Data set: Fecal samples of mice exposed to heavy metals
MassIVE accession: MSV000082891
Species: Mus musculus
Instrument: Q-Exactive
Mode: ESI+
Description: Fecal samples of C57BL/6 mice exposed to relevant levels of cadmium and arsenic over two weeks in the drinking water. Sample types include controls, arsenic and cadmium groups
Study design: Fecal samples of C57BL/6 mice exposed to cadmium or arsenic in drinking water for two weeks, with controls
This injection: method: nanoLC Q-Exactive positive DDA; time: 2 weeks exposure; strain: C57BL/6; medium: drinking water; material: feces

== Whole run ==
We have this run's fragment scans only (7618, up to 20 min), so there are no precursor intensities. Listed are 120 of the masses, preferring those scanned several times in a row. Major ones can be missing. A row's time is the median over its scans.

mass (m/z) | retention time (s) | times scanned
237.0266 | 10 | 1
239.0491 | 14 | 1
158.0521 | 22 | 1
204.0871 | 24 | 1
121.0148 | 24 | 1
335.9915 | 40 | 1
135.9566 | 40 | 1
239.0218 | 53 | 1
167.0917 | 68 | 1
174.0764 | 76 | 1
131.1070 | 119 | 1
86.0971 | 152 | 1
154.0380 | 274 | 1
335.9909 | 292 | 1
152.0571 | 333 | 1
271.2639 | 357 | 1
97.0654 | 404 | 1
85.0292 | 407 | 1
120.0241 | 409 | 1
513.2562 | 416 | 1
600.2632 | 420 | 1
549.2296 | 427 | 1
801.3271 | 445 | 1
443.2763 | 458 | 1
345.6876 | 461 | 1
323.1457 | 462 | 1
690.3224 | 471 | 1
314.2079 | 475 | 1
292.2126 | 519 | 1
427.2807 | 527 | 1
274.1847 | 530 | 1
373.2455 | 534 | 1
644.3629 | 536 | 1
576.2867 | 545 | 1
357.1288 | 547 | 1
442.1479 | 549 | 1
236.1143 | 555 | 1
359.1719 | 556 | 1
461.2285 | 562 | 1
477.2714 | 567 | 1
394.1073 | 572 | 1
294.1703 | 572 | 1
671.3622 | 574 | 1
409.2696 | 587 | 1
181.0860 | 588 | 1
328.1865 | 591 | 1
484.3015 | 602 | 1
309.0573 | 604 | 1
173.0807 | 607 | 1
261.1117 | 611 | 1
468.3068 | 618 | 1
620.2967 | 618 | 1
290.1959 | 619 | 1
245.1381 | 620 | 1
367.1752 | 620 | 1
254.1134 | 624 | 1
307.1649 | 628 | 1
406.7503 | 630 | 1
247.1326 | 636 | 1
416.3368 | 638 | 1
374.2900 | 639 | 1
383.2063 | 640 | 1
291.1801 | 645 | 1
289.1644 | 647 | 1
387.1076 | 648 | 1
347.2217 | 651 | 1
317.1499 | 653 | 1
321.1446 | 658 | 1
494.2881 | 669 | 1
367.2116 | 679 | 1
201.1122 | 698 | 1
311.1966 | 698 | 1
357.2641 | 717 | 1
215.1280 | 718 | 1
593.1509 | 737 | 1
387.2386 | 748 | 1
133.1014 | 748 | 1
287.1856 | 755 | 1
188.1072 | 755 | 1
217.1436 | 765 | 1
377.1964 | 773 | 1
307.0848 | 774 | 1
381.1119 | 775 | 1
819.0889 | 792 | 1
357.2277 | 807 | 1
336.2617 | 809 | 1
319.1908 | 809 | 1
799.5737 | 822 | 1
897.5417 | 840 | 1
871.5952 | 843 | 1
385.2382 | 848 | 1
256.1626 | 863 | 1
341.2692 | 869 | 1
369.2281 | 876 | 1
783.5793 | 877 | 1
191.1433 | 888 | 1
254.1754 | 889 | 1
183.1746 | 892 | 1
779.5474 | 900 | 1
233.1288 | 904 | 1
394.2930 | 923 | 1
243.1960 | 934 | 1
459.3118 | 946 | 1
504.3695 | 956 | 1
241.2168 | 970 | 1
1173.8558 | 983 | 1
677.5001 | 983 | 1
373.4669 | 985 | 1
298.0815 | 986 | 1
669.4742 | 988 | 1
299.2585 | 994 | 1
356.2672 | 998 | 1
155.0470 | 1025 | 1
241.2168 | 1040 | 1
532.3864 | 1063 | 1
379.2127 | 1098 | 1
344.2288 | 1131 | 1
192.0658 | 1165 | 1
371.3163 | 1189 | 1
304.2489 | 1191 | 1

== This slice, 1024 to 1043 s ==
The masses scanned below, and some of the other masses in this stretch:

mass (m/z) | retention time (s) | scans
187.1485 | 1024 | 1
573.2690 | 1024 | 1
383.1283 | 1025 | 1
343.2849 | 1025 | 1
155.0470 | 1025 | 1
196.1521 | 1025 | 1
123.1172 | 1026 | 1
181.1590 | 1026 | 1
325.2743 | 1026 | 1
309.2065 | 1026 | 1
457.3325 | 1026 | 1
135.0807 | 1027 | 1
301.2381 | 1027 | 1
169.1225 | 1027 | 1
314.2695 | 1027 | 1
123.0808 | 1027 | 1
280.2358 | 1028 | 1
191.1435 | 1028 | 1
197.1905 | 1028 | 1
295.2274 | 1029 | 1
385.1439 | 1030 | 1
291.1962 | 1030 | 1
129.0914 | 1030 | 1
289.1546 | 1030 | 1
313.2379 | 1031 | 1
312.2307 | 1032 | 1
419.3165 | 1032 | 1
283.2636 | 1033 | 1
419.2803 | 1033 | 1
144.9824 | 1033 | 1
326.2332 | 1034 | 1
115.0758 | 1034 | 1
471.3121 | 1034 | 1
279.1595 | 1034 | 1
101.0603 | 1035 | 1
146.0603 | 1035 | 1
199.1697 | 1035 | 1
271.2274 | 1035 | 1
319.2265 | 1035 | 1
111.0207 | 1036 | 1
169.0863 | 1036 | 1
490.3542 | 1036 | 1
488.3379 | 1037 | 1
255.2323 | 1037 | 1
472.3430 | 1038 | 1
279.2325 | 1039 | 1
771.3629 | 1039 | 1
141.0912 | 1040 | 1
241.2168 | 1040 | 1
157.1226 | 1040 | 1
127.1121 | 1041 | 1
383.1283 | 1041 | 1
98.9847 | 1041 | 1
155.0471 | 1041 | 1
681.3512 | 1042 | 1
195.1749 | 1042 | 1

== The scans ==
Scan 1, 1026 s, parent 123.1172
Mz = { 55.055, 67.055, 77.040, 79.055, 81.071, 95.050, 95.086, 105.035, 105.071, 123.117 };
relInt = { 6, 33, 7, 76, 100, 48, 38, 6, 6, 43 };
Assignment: Composition C9H15+; not identified further.
Annotated peaks: 55.055: C4H7+ loss of C5H8; 67.055: C5H7+ loss of C4H8; 79.055: C6H7+ loss of C3H8; 81.071: C6H9+ loss of C3H6; 95.086: C7H11+ loss of C2H4; 123.117: precursor

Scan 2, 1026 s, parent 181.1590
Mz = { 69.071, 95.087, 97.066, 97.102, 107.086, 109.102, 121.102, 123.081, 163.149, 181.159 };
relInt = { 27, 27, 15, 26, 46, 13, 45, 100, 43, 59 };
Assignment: Composition C12H21O+; not identified further.
Annotated peaks: 69.071: C5H9+ loss of C7H12O; 95.087: C7H11+ loss of C5H10O; 97.066: C6H9O+ loss of C6H12; 97.102: C7H13+ loss of C5H8O; 107.086: C8H11+ loss of C4H10O; 109.102: C8H13+ loss of C4H8O; 121.102: C9H13+ loss of C3H8O; 123.081: C8H11O+ loss of C4H10; 163.149: C12H19+ loss of H2O; 181.159: precursor

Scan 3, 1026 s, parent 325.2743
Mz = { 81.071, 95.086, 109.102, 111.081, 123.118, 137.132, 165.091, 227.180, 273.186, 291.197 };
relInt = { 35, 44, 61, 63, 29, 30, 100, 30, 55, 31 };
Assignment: Composition C20H37O3+; not identified further.
Annotated peaks: 81.071: C6H9+; 95.086: C7H11+; 109.102: C8H13+; 111.081: C7H11O+; 123.118: C9H15+; 137.132: C10H17+ loss of C10H20O3; 165.091: C10H13O2+; 227.180: C17H23+

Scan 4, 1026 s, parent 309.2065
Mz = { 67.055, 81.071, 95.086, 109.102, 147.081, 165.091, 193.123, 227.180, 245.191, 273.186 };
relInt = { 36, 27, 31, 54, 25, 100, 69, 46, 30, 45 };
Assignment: Composition C18H29O4+; not identified further.
Annotated peaks: 67.055: C5H7+; 81.071: C6H9+; 95.086: C7H11+; 109.102: C8H13+; 147.081: C10H11O+ loss of C8H18O3; 165.091: C10H13O2+ loss of C8H16O2; 193.123: C12H17O2+ loss of C6H12O2; 227.180: C17H23+; 245.191: C17H25O+ loss of CH2O2 + H2O; 273.186: C18H25O2+ loss of 2 H2O

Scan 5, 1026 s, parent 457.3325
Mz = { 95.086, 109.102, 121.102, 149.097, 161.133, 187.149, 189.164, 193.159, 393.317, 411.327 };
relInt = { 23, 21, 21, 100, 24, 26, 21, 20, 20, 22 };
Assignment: Composition C29H45O4+; not identified further.
Annotated peaks: 95.086: C7H11+; 109.102: C8H13+; 121.102: C9H13+; 149.097: C10H13O+; 161.133: C12H17+; 187.149: C14H19+; 189.164: C14H21+; 193.159: C13H21O+; 393.317: C28H41O+ loss of CH2O2 + H2O; 411.327: C28H43O2+ loss of CH2O2

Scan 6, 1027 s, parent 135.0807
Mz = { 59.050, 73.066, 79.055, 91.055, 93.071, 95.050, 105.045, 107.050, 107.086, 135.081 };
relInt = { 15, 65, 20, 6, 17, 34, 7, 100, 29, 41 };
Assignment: Composition C9H11O+; not identified further.
Annotated peaks: 59.050: C3H7O+ loss of C6H4; 79.055: C6H7+ loss of C3H4O; 91.055: C7H7+ loss of C2H4O; 93.071: C7H9+ loss of C2H2O; 95.050: C6H7O+ loss of C3H4; 107.050: C7H7O+ loss of C2H4; 107.086: C8H11+ loss of CO; 135.081: precursor

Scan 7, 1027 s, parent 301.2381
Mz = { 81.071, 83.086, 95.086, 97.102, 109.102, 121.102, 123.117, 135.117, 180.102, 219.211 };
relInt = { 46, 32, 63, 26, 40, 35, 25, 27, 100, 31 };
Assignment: Likely formula C17H32O4 ([M+H]+, ion C17H33O4+).
Candidates for C17H32O4 [M+H]+, with the chance of each: Heptadecanedioic acid, O=C(O)CCCCCCCCCCCCCCCC(=O)O, p=0.46; not listed, p=0.54
Annotated peaks: 81.071: C6H9+; 83.086: C6H11+; 95.086: C7H11+; 97.102: C7H13+; 109.102: C8H13+ loss of C9H20O4; 121.102: C9H13+; 123.117: C9H15+ loss of C8H18O4; 135.117: C10H15+; 219.211: C16H27+

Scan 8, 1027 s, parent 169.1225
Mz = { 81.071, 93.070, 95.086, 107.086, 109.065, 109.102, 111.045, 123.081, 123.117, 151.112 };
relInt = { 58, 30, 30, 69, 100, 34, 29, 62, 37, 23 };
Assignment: Composition C10H17O2+; not identified further.
Annotated peaks: 81.071: C6H9+ loss of C4H8O2; 93.070: C7H9+ loss of C3H8O2; 95.086: C7H11+ loss of C3H6O2; 107.086: C8H11+ loss of C2H6O2; 109.065: C7H9O+ loss of C3H8O; 109.102: C8H13+ loss of C2H4O2; 111.045: C6H7O2+ loss of C4H10; 123.081: C8H11O+ loss of C2H6O; 123.117: C9H15+ loss of CH2O2; 151.112: C10H15O+ loss of H2O

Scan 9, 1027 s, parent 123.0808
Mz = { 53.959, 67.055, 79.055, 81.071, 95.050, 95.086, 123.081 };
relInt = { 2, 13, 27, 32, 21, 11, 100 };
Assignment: Likely formula C8H10O ([M+H]+, ion C8H11O+).
Candidates for C8H10O [M+H]+, with the chance of each: 4-Ethylphenol, CCc1ccc(O)cc1, p=0.07; 1-Phenylethanol, CC(O)c1ccccc1, p=0.07; 2-Ethylphenol, CCc1ccccc1O, p=0.04; 2-Methylbenzyl alcohol, Cc1ccccc1CO, p=0.03; not listed, p=0.79
Annotated peaks: 67.055: C5H7+ loss of C3H4O; 79.055: C6H7+ loss of C2H4O; 81.071: C6H9+ loss of C2H2O; 95.050: C6H7O+ loss of C2H4; 95.086: C7H11+ loss of CO; 123.081: precursor

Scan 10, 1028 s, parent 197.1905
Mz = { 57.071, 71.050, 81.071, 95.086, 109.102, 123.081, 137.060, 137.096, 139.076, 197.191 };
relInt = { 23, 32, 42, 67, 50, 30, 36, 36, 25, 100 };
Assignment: Likely formula C13H24O ([M+H]+, ion C13H25O+).
Annotated peaks: 57.071: C4H9+ loss of C9H16O; 71.050: C4H7O+ loss of C9H18; 81.071: C6H9+ loss of C7H16O; 95.086: C7H11+ loss of C6H14O; 109.102: C8H13+ loss of C5H12O; 197.191: precursor

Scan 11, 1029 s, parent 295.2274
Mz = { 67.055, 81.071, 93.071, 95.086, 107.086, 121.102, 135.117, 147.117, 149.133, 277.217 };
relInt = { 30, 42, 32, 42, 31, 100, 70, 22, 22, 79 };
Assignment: Composition C18H31O3+; not identified further.
Annotated peaks: 67.055: C5H7+; 81.071: C6H9+; 93.071: C7H9+; 95.086: C7H11+; 107.086: C8H11+ loss of C10H20O3; 121.102: C9H13+ loss of C9H18O3; 135.117: C10H15+ loss of C8H16O3; 147.117: C11H15+ loss of C7H16O3; 149.133: C11H17+ loss of C7H14O3; 277.217: C18H29O2+ loss of H2O

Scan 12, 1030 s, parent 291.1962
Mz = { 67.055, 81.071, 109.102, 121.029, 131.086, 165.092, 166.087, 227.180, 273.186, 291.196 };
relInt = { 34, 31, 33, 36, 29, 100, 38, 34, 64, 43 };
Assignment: Composition C18H27O3+; not identified further.
Annotated peaks: 67.055: C5H7+; 81.071: C6H9+; 109.102: C8H13+ loss of C10H14O3; 121.029: C7H5O2+ loss of C11H22O; 131.086: C10H11+ loss of C8H16O3; 165.092: C10H13O2+ loss of C8H14O; 227.180: C17H23+ loss of CH2O2 + H2O; 273.186: C18H25O2+ loss of H2O; 291.196: precursor

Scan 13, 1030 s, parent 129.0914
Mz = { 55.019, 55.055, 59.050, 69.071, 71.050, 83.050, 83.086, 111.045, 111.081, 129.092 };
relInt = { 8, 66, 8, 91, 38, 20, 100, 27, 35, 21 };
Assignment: Likely formula C7H12O2 ([M+H]+, ion C7H13O2+).
Annotated peaks: 55.019: C3H3O+ loss of C4H10O; 55.055: C4H7+ loss of C3H6O2; 59.050: C3H7O+ loss of C4H6O; 69.071: C5H9+ loss of C2H4O2; 71.050: C4H7O+ loss of C3H6O; 83.050: C5H7O+ loss of C2H6O; 83.086: C6H11+ loss of CH2O2; 111.081: C7H11O+ loss of H2O; 129.092: precursor

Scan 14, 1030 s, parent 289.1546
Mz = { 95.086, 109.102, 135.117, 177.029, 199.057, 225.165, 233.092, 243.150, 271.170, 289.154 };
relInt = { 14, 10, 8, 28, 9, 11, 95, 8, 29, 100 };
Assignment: [M+Na]+ of C12H27O4P, probably Triisobutyl phosphate, CC(C)COP(=O)(OCC(C)C)OCC(C)C.
Candidates for C12H27O4P [M+Na]+, with the chance of each: Triisobutyl phosphate, CC(C)COP(=O)(OCC(C)C)OCC(C)C, p=0.77; not listed, p=0.23
Annotated peaks: 95.086: C7H11+; 109.102: C8H13+; 135.117: C10H15+; 177.029: C4H11NaO4P+ loss of C8H16; 233.092: C8H19NaO4P+ loss of C4H8; 289.154: precursor

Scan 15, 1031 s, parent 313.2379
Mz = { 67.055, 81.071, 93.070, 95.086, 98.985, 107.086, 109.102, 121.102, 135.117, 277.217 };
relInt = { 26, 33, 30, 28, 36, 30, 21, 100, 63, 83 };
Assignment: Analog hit: FA 18:2;O3 | [M+H-H2O]+ | delta +2.0157 | +H2. Ion formula C18H33O4+. Most simply two more hydrogens (a reduced form), position undetermined. The formula is firmer than the structure.
Annotated peaks: 67.055: C5H7+; 81.071: C6H9+; 93.070: C7H9+; 95.086: C7H11+; 107.086: C8H11+; 109.102: C8H13+; 121.102: C9H13+ loss of C9H20O4; 135.117: C10H15+ loss of C8H18O4; 277.217: C18H29O2+ loss of 2 H2O

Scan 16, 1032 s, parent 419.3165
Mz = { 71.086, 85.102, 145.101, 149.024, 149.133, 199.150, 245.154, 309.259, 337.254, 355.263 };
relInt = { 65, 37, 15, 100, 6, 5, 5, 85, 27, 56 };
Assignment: Composition C26H43O4+; not identified further. Likely class: Steroids and steroid derivatives.
Annotated peaks: 71.086: C5H11+; 85.102: C6H13+; 145.101: C11H13+; 149.024: C8H5O3+; 149.133: C11H17+; 199.150: C15H19+; 245.154: C16H21O2+ loss of C10H22O2; 309.259: C23H33+; 337.254: C24H33O+; 355.263: C24H35O2+

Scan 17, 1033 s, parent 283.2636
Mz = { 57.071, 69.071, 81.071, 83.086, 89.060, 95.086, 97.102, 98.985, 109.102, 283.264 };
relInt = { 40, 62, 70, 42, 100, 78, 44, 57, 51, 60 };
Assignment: Likely formula C18H34O2 ([M+H]+, ion C18H35O2+).
Annotated peaks: 57.071: C4H9+; 69.071: C5H9+; 81.071: C6H9+; 83.086: C6H11+; 95.086: C7H11+ loss of C11H24O2; 97.102: C7H13+ loss of C11H22O2; 109.102: C8H13+ loss of C10H22O2; 283.264: precursor

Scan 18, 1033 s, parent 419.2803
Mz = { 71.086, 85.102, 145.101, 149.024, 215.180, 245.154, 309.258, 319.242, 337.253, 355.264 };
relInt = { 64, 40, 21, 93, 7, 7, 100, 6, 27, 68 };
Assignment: [M+H]+ of C25H38O5; best candidate, uncertain: CC(CCC(=O)O)C1CCC2C3CCC4CC(OC=O)CCC4(C)C3CC(=O)C12C.
Candidates for C25H38O5 [M+H]+, with the chance of each: CC(CCC(=O)O)C1CCC2C3CCC4CC(OC=O)CCC4(C)C3CC(=O)C12C, p=0.65; not listed, p=0.35
Annotated peaks: 71.086: C5H11+; 85.102: C6H13+; 145.101: C11H13+; 149.024: C8H5O3+; 215.180: C16H23+; 245.154: C16H21O2+ loss of C9H18O3; 309.258: C23H33+ loss of C2H6O5; 319.242: C24H31+; 337.253: C24H33O+; 355.264: C24H35O2+ loss of CH2O2 + H2O

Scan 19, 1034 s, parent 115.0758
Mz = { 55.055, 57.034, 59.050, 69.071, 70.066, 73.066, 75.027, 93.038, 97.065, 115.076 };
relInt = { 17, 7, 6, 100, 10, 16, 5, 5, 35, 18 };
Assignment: Likely formula C6H10O2 ([M+H]+, ion C6H11O2+).
Annotated peaks: 55.055: C4H7+ loss of C2H4O2; 57.034: C3H5O+ loss of C3H6O; 59.050: C3H7O+ loss of C3H4O; 69.071: C5H9+ loss of CH2O2; 73.066: C4H9O+ loss of C2H2O; 97.065: C6H9O+ loss of H2O; 115.076: precursor

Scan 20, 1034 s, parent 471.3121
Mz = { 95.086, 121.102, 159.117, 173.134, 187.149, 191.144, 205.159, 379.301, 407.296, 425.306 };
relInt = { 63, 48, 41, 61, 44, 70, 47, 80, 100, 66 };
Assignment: Composition C29H43O5+; not identified further.
Annotated peaks: 95.086: C7H11+; 121.102: C9H13+; 159.117: C12H15+; 173.134: C13H17+; 187.149: C14H19+; 191.144: C13H19O+; 205.159: C14H21O+; 379.301: C27H39O+ loss of C2H4O4; 407.296: C28H39O2+ loss of CH2O2 + H2O; 425.306: C28H41O3+ loss of CH2O2

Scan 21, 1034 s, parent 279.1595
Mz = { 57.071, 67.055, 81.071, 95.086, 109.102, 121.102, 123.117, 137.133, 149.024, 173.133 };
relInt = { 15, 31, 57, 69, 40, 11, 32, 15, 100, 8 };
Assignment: Likely formula C16H22O4 ([M+H]+, ion C16H23O4+).
Annotated peaks: 57.071: C4H9+; 67.055: C5H7+; 81.071: C6H9+ loss of C10H14O4; 95.086: C7H11+ loss of C9H12O4; 109.102: C8H13+ loss of C8H10O4; 121.102: C9H13+ loss of C7H10O4; 123.117: C9H15+ loss of C7H8O4; 137.133: C10H17+ loss of C6H6O4; 149.024: C8H5O3+ loss of C8H18O; 173.133: C13H17+ loss of C3H6O4

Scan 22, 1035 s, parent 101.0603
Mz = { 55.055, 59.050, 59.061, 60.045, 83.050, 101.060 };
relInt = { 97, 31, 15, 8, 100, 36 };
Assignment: Composition C5H9O2+; not identified further. Likely class: Lactones. Possibly formed in the source.
Annotated peaks: 55.055: C4H7+ loss of CH2O2; 59.050: C3H7O+ loss of C2H2O; 83.050: C5H7O+ loss of H2O; 101.060: precursor

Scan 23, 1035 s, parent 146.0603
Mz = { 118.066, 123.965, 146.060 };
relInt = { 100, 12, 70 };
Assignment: Composition C9H8NO+; not identified further.
Annotated peaks: 118.066: C8H8N+ loss of CO; 146.060: precursor

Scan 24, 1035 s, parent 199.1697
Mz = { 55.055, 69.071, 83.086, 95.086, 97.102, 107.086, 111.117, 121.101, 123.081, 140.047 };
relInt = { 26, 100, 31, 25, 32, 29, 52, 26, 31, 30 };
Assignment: Likely formula C12H22O2 ([M+H]+, ion C12H23O2+).
Annotated peaks: 55.055: C4H7+ loss of C8H16O2; 69.071: C5H9+ loss of C7H14O2; 83.086: C6H11+ loss of C6H12O2; 95.086: C7H11+ loss of C5H12O2; 97.102: C7H13+ loss of C5H10O2; 107.086: C8H11+; 111.117: C8H15+ loss of C4H8O2; 121.101: C9H13+

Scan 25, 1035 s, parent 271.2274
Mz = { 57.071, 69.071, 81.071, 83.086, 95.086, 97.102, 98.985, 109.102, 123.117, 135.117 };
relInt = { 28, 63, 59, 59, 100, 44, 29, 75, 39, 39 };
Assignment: Composition C16H31O3+; not identified further.
Annotated peaks: 57.071: C4H9+; 69.071: C5H9+; 81.071: C6H9+ loss of C10H22O3; 83.086: C6H11+ loss of C10H20O3; 95.086: C7H11+ loss of C9H20O3; 97.102: C7H13+ loss of C9H18O3; 109.102: C8H13+ loss of C8H18O3; 123.117: C9H15+ loss of C7H16O3; 135.117: C10H15+

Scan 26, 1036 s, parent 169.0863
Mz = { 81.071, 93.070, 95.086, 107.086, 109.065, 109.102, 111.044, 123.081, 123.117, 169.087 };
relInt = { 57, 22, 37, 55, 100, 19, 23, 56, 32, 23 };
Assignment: Likely formula C9H12O3 ([M+H]+, ion C9H13O3+).
Annotated peaks: 81.071: C6H9+ loss of C3H4O3; 93.070: C7H9+ loss of C2H4O3; 95.086: C7H11+ loss of C2H2O3; 107.086: C8H11+ loss of CH2O3; 109.065: C7H9O+ loss of C2H4O2; 111.044: C6H7O2+ loss of C3H6O; 123.081: C8H11O+ loss of CH2O2; 169.087: precursor

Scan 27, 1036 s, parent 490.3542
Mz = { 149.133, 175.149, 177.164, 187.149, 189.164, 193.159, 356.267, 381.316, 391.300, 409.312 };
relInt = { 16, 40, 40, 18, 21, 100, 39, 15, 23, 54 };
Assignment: Likely formula C29H44O5 ([M+NH4]+, ion C29H48NO5+).
Annotated peaks: 149.133: C11H17+; 175.149: C13H19+; 177.164: C13H21+; 187.149: C14H19+; 189.164: C14H21+; 193.159: C13H21O+; 381.316: C27H41O+ loss of C2H7NO4; 391.300: C28H39O+; 409.312: C28H41O2+

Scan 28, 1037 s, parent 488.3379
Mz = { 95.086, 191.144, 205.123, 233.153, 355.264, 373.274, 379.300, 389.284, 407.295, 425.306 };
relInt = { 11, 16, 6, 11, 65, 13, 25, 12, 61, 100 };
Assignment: Composition C29H46NO5+; not identified further.
Annotated peaks: 95.086: C7H11+; 191.144: C13H19O+; 205.123: C13H17O2+; 355.264: C24H35O2+ loss of C5H11NO3; 373.274: C24H37O3+ loss of C5H9NO2; 379.300: C27H39O+ loss of C2H7NO4; 389.284: C28H37O+; 407.295: C28H39O2+; 425.306: C28H41O3+ loss of CH5NO2

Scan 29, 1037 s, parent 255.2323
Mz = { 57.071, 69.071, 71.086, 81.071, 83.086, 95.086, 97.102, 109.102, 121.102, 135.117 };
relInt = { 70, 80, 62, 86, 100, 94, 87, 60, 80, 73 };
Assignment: Composition C16H31O2+; not identified further.
Annotated peaks: 57.071: C4H9+ loss of C12H22O2; 69.071: C5H9+ loss of C11H22O2; 71.086: C5H11+ loss of C11H20O2; 81.071: C6H9+ loss of C10H22O2; 83.086: C6H11+ loss of C10H20O2; 95.086: C7H11+ loss of C9H20O2; 97.102: C7H13+ loss of C9H18O2; 109.102: C8H13+ loss of C8H18O2; 121.102: C9H13+; 135.117: C10H15+

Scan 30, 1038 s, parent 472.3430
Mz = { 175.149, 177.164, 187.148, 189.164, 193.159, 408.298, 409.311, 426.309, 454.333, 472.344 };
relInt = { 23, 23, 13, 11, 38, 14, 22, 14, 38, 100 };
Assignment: Best ion formula, uncertain: C29H46NO4+.
Annotated peaks: 175.149: C13H19+; 177.164: C13H21+; 187.148: C14H19+; 189.164: C14H21+; 193.159: C13H21O+; 409.311: C28H41O2+ loss of CH5NO2; 454.333: C29H44NO3+ loss of H2O; 472.344: precursor

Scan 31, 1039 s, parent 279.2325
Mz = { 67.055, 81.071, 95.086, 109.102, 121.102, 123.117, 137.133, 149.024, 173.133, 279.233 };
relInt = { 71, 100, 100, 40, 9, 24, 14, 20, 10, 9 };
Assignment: Composition C18H31O2+; not identified further.
Annotated peaks: 67.055: C5H7+; 81.071: C6H9+ loss of C12H22O2; 95.086: C7H11+ loss of C11H20O2; 109.102: C8H13+ loss of C10H18O2; 121.102: C9H13+ loss of C9H18O2; 123.117: C9H15+ loss of C9H16O2; 137.133: C10H17+ loss of C8H14O2; 279.233: precursor

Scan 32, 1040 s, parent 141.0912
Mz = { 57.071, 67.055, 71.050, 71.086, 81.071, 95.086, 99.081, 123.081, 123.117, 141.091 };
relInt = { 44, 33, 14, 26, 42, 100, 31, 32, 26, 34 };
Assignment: Likely formula C8H12O2 ([M+H]+, ion C8H13O2+).
Annotated peaks: 57.071: C4H9+ loss of C4H4O2; 67.055: C5H7+ loss of C3H6O2; 71.050: C4H7O+ loss of C4H6O; 71.086: C5H11+ loss of C3H2O2; 81.071: C6H9+ loss of C2H4O2; 95.086: C7H11+ loss of CH2O2; 99.081: C6H11O+ loss of C2H2O; 123.081: C8H11O+ loss of H2O; 141.091: precursor

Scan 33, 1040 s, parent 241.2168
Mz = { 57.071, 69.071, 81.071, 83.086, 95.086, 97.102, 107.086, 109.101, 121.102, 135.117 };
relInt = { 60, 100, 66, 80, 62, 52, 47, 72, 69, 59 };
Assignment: Level 3: related to the [M+H-H2O]+ ion of 16-hydroxypalmitic acid, O=C(O)CCCCCCCCCCCCCCCO, with -CH2 (-14.0157 Da). That gives C15H29O2+. Treat the relationship as a lead only.
Annotated peaks: 57.071: C4H9+ loss of C11H20O2; 69.071: C5H9+ loss of C10H20O2; 81.071: C6H9+ loss of C9H20O2; 83.086: C6H11+ loss of C9H18O2; 95.086: C7H11+ loss of C8H18O2; 97.102: C7H13+ loss of C8H16O2; 107.086: C8H11+; 109.101: C8H13+ loss of C7H16O2; 121.102: C9H13+

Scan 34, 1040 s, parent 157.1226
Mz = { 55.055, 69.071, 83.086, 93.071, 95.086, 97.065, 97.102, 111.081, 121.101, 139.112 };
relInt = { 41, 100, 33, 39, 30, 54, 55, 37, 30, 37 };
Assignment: Likely formula C9H16O2 ([M+H]+, ion C9H17O2+).
Candidates for C9H16O2 [M+H]+, with the chance of each: Hept-trans-2-en-1-yl acetate, CCCCC=CCOC(C)=O, p=0.03; hex-2-en-1-yl propanoate, CCCC=CCOC(=O)CC, p=0.03; Delta-nonalactone, CCCCC1CCCC(=O)O1, p=0.03; Allyl hexanoate, C=CCOC(=O)CCCCC, p=0.03; not listed, p=0.88
Annotated peaks: 55.055: C4H7+ loss of C5H10O2; 69.071: C5H9+ loss of C4H8O2; 83.086: C6H11+ loss of C3H6O2; 93.071: C7H9+; 95.086: C7H11+ loss of C2H6O2; 97.065: C6H9O+ loss of C3H8O; 97.102: C7H13+ loss of C2H4O2; 111.081: C7H11O+ loss of C2H6O; 121.101: C9H13+ loss of 2 H2O; 139.112: C9H15O+ loss of H2O

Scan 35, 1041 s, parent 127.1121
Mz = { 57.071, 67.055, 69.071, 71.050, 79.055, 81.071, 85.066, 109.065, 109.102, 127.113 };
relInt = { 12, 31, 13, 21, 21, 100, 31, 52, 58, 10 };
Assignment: Likely formula C8H14O ([M+H]+, ion C8H15O+).
Annotated peaks: 57.071: C4H9+ loss of C4H6O; 67.055: C5H7+ loss of C3H8O; 69.071: C5H9+ loss of C3H6O; 71.050: C4H7O+ loss of C4H8; 79.055: C6H7+; 81.071: C6H9+ loss of C2H6O; 85.066: C5H9O+ loss of C3H6; 109.102: C8H13+ loss of H2O; 127.113: precursor

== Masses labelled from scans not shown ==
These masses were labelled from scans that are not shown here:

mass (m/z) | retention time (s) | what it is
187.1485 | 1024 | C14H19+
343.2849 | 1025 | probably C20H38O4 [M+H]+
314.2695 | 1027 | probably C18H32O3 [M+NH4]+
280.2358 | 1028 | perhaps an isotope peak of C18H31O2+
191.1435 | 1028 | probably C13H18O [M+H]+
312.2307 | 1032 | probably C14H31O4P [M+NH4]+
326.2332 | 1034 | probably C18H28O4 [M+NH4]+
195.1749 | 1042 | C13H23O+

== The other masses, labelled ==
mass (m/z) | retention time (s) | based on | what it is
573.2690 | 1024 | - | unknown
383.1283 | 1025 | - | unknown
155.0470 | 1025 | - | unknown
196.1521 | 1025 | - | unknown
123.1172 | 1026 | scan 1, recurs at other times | C9H15+ (perhaps background, or a peak's tail)
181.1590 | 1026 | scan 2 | C12H21O+
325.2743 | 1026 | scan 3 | C20H37O3+
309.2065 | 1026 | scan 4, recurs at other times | C18H29O4+ (perhaps background, or a peak's tail)
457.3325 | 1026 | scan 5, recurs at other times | C29H45O4+ (perhaps background, or a peak's tail)
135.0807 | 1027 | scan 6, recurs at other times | C9H11O+ (perhaps background, or a peak's tail)
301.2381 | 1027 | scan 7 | probably C17H32O4 [M+H]+
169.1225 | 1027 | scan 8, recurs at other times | C10H17O2+ (perhaps background, or a peak's tail)
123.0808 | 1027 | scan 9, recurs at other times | probably C8H10O [M+H]+ (perhaps background, or a peak's tail)
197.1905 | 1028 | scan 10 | probably C13H24O [M+H]+
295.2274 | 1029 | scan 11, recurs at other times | C18H31O3+ (perhaps background, or a peak's tail)
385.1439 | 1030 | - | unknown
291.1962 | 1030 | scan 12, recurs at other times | C18H27O3+ (perhaps background, or a peak's tail)
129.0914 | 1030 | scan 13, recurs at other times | probably C7H12O2 [M+H]+ (perhaps background, or a peak's tail)
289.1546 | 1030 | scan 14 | likely Triisobutyl phosphate, C12H27O4P [M+Na]+, usually a lab contaminant
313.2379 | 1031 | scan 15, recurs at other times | C18H33O4+ (perhaps background, or a peak's tail)
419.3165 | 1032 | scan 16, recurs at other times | C26H43O4+ (perhaps background, or a peak's tail)
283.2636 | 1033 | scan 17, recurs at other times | probably C18H34O2 [M+H]+ (perhaps background, or a peak's tail)
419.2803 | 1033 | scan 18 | tentatively CC(CCC(=O)O)C1CCC2C3CCC4CC(OC=O)CCC4(C)C3CC(=O)C12C, C25H38O5 [M+H]+
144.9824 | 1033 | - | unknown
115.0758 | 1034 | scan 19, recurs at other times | probably C6H10O2 [M+H]+ (perhaps background, or a peak's tail)
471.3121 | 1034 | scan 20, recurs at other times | C29H43O5+ (perhaps background, or a peak's tail)
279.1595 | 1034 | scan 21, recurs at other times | probably C16H22O4 [M+H]+ (perhaps background, or a peak's tail)
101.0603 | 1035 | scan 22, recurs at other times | C5H9O2+ (perhaps background, or a peak's tail)
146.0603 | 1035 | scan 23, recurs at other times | C9H8NO+ (perhaps background, or a peak's tail)
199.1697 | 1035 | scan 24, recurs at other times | probably C12H22O2 [M+H]+ (perhaps background, or a peak's tail)
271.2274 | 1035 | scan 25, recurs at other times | C16H31O3+ (perhaps background, or a peak's tail)
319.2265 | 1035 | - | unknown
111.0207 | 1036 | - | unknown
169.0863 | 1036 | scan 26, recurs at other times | probably C9H12O3 [M+H]+ (perhaps background, or a peak's tail)
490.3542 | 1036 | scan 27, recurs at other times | probably C29H44O5 [M+NH4]+ (perhaps background, or a peak's tail)
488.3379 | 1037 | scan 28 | C29H46NO5+
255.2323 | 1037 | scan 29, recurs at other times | C16H31O2+ (perhaps background, or a peak's tail)
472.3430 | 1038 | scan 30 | tentatively C29H46NO4+
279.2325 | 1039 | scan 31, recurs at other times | C18H31O2+ (perhaps background, or a peak's tail)
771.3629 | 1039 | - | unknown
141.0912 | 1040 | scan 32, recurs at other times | probably C8H12O2 [M+H]+ (perhaps background, or a peak's tail)
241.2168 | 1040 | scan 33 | C15H29O2+
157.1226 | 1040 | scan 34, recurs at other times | probably C9H16O2 [M+H]+ (perhaps background, or a peak's tail)
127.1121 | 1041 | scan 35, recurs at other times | probably C8H14O [M+H]+ (perhaps background, or a peak's tail)
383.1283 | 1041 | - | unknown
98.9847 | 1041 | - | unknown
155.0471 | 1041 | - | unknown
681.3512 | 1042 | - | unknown